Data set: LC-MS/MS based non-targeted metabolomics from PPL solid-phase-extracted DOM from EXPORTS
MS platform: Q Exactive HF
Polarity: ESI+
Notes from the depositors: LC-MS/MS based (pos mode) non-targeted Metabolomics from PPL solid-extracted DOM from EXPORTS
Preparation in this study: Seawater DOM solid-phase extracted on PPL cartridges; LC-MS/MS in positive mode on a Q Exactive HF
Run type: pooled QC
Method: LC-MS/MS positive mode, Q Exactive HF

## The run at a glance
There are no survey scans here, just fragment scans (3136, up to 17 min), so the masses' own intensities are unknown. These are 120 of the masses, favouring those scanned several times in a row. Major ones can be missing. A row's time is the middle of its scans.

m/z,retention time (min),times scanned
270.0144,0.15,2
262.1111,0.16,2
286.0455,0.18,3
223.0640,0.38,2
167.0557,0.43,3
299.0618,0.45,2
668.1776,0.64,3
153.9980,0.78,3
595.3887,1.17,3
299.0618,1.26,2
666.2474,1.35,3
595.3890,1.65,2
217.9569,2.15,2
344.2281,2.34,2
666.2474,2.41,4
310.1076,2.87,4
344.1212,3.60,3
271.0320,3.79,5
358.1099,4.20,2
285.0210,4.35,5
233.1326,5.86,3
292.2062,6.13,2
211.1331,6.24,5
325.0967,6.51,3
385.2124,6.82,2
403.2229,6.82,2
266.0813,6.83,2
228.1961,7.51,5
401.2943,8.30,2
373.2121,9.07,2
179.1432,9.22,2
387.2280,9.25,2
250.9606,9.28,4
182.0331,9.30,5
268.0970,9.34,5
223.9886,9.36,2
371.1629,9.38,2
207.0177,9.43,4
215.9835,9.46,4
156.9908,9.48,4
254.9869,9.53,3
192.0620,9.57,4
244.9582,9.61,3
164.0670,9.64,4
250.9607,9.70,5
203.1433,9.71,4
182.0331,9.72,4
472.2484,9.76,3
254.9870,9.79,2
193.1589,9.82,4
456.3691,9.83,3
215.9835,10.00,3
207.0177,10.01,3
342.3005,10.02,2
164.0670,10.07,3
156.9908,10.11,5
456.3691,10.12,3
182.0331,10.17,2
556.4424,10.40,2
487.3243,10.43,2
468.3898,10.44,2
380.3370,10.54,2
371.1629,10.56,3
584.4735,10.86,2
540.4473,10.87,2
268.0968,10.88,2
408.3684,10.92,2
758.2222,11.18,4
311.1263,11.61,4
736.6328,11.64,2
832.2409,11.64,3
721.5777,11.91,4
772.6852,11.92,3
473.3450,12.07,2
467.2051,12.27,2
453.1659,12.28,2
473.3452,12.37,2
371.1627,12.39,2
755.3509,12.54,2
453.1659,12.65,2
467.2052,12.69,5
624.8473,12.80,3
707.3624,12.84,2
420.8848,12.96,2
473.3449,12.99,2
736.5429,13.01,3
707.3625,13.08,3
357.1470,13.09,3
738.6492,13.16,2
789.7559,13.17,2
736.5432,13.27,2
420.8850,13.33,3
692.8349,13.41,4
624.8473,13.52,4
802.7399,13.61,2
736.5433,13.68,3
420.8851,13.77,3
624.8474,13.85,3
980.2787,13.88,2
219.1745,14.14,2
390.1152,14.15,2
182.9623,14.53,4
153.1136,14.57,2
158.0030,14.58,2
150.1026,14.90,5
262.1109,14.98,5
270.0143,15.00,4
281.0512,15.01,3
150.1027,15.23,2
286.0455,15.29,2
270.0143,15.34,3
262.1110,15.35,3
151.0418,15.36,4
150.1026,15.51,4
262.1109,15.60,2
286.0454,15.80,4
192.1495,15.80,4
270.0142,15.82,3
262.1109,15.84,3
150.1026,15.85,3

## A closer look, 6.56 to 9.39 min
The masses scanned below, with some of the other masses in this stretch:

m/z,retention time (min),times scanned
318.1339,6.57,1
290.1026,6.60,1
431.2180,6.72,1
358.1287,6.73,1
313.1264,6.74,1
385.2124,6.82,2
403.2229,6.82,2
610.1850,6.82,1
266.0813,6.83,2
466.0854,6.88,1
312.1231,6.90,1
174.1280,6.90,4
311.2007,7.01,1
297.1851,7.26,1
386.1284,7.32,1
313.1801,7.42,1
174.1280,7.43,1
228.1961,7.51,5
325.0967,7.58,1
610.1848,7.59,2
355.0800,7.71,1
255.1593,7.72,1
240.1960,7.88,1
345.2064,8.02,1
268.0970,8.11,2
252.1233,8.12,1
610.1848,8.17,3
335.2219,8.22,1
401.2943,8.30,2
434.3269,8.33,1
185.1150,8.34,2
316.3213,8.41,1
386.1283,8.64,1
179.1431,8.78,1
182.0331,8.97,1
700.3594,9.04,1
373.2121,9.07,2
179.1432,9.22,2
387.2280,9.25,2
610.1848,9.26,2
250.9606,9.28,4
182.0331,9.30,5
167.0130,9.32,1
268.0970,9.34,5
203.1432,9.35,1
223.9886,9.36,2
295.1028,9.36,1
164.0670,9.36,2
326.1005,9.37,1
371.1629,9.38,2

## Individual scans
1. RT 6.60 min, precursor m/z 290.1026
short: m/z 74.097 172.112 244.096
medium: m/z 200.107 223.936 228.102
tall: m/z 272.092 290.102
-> Likely formula C15H15NO5 ([M+H]+, ion C15H16NO5+).
Peaks: 172.112: C12H14N+ loss of C3H2O5; 200.107: C13H14NO+ loss of C2H2O4; 228.102: C14H14NO2+ loss of CH2O3; 272.092: C15H14NO4+ loss of H2O; 290.102: C15H16NO5+ (precursor)

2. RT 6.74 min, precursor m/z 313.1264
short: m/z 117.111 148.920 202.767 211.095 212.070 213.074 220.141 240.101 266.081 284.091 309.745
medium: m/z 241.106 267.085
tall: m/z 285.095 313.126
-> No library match. Ranked ion formulas (unconfirmed): C19H21O2S+, score 0.17; C13H22NaO7+, score 0.09. Neutral losses: C2H4 to 285.095, C2H6O to 267.085.

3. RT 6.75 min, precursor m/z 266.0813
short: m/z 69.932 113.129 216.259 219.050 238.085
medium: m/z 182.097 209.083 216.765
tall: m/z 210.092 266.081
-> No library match. Ranked ion formulas (unconfirmed): C16H12NO3+, score 0.80. If C16H12NO3+: peaks explained: 210.092 C14H12NO+, 182.097 C13H12N+.

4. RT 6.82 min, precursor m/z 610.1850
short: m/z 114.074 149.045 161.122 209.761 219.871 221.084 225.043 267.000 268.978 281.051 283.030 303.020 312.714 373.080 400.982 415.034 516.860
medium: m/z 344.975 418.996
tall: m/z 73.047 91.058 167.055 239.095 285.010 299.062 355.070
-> Likely siloxane background ion.

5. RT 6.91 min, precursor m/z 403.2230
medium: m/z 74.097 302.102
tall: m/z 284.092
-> Tentative composition C22H31N2O5+. Much of the strong signal is not assigned to this ion.

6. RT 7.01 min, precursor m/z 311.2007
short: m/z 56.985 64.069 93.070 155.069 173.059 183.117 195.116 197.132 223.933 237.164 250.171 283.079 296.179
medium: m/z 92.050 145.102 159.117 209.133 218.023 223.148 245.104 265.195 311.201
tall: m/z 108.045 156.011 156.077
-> Composition C21H27O2+; not identified further. A better scan would help confirm this. Much of the strong signal is not assigned to this ion.

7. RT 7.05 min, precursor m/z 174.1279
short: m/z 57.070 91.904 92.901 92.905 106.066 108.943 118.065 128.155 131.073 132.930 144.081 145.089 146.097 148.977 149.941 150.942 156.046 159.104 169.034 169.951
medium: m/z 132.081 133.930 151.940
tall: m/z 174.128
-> Composition C12H16N+; not identified further.

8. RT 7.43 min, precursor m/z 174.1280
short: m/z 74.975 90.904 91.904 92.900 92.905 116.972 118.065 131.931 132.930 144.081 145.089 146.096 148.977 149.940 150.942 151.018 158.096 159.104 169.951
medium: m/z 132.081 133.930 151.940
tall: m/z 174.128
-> Composition C12H16N+; not identified further.

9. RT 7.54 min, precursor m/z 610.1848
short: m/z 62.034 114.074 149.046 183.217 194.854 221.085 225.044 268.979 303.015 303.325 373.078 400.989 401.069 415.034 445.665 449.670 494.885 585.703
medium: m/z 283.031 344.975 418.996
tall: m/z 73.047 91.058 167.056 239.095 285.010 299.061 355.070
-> Likely siloxane background ion.

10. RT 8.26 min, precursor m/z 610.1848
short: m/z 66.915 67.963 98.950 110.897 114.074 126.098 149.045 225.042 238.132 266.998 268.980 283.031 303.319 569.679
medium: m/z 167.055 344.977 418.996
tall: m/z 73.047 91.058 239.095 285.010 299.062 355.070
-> Likely siloxane background ion.

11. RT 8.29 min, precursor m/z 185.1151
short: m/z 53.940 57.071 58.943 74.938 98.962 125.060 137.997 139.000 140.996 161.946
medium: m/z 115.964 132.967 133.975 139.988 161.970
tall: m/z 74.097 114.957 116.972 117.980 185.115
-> Likely inorganic or metal-containing ion.

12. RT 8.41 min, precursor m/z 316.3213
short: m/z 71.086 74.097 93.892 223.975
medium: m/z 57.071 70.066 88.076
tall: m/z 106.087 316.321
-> Composition C19H42NO2+; not identified further.
Peaks: 57.071: C4H9+; 71.086: C5H11+; 316.321: C19H42NO2+ (precursor)

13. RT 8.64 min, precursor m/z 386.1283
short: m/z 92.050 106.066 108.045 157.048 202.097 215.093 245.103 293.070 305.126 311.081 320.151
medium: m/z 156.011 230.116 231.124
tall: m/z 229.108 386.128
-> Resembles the [M+H]+ spectrum of Sulfapyrazole (Cc1cc(NS(=O)(=O)c2ccc(N)cc2)n(-c2ccccc2)n1, m/z 329.1067); the precursor differs by +C2H3NO. That gives C18H19N5O3S ([M+H]+). The scaffold is a hypothesis.
Peaks: 92.050: C6H6N+; 106.066: C7H8N+; 108.045: C6H6NO+; 156.011: C6H6NO2S+; 202.097: C11H12N3O+ loss of C7H8N2O2S; 215.093: C11H11N4O+ loss of C7H9NO2S; 229.108: C12H13N4O+ loss of C6H7NO2S; 230.116: C12H14N4O+•; 231.124: C12H15N4O+ loss of C6H5NO2S; 293.070: C12H13N4O3S+ loss of C6H7N; 386.128: C18H20N5O3S+ (precursor)

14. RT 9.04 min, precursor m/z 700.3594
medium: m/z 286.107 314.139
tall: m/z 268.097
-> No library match. Ranked ion formulas (unconfirmed): C40H50N3O8+, score 0.10.

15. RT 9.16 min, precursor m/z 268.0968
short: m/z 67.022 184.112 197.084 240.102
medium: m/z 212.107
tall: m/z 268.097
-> Composition C16H14NO3+; not identified further. Likely class: Coumarins and derivatives.
Peaks: 184.112: C13H14N+ loss of C3O3; 212.107: C14H14NO+ loss of C2O2; 240.102: C15H14NO2+ loss of CO; 268.097: C16H14NO3+ (precursor)

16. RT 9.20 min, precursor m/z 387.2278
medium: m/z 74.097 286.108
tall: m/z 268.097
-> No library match. Ranked ion formulas (unconfirmed): C22H31N2O4+, score 0.16. Fragments with one fitting formula: 74.097 C4H12N+.

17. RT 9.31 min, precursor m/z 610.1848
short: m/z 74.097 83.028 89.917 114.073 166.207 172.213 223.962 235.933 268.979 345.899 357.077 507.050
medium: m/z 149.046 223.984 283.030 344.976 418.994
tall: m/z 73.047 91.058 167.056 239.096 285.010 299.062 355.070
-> Likely siloxane background ion.

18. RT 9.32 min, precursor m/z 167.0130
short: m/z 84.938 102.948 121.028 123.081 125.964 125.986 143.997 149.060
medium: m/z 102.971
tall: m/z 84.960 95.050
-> Likely inorganic or metal-containing ion.

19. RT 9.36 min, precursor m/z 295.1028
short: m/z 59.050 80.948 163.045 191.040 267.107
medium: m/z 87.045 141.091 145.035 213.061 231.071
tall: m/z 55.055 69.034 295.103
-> Formula C11H18O9 ([M+H]+), rings plus double bonds: 3. No structure assigned.
Peaks: 55.055: C4H7+; 59.050: C3H7O+; 69.034: C4H5O+; 87.045: C4H7O2+; 141.091: C8H13O2+ loss of C3H6O7; 213.061: C6H13O8+ loss of C5H6O; 231.071: C6H15O9+ loss of C5H4; 295.103: C11H19O9+ (precursor)

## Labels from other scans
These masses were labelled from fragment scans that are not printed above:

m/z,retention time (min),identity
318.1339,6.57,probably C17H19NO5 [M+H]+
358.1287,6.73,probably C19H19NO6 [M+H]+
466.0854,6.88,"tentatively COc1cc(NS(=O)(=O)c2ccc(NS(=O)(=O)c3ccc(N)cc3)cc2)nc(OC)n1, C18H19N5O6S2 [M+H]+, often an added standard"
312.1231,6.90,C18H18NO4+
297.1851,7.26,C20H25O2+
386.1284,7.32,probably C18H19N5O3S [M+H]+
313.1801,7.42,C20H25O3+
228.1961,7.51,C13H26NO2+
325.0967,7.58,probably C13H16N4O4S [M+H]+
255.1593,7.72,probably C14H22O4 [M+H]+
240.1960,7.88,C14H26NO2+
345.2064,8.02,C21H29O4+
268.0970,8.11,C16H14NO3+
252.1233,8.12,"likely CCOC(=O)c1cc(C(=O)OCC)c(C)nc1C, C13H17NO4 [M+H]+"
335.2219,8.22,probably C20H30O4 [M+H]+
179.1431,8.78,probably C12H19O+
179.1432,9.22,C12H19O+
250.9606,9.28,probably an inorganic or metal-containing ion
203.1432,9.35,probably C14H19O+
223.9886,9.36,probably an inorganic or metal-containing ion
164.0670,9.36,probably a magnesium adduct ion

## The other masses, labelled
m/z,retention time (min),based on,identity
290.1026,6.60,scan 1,probably C15H15NO5 [M+H]+
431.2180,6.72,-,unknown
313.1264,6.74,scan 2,unknown
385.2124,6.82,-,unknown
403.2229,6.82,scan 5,tentatively C22H31N2O5+ (the spectrum may be mixed)
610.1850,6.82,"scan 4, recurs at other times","probably a siloxane background ion (perhaps background, or a peak's tail)"
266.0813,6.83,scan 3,unknown
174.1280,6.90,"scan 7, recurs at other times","probably C12H16N+ (perhaps background, or a peak's tail)"
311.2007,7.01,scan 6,probably C21H27O2+ (the spectrum may be mixed)
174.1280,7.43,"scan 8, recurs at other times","probably C12H16N+ (perhaps background, or a peak's tail)"
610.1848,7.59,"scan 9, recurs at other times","probably a siloxane background ion (perhaps background, or a peak's tail)"
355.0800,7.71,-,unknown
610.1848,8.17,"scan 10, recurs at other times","probably a siloxane background ion (perhaps background, or a peak's tail)"
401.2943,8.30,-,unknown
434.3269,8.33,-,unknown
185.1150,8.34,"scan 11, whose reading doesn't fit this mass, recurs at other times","unknown (perhaps background, or a peak's tail)"
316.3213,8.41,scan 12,C19H42NO2+
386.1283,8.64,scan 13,probably C18H19N5O3S [M+H]+
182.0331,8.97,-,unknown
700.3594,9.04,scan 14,unknown
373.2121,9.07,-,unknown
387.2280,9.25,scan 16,unknown
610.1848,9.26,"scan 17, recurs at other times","probably a siloxane background ion (perhaps background, or a peak's tail)"
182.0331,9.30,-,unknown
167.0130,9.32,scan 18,probably an inorganic or metal-containing ion
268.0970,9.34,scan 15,C16H14NO3+
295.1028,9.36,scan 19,probably C11H18O9 [M+H]+
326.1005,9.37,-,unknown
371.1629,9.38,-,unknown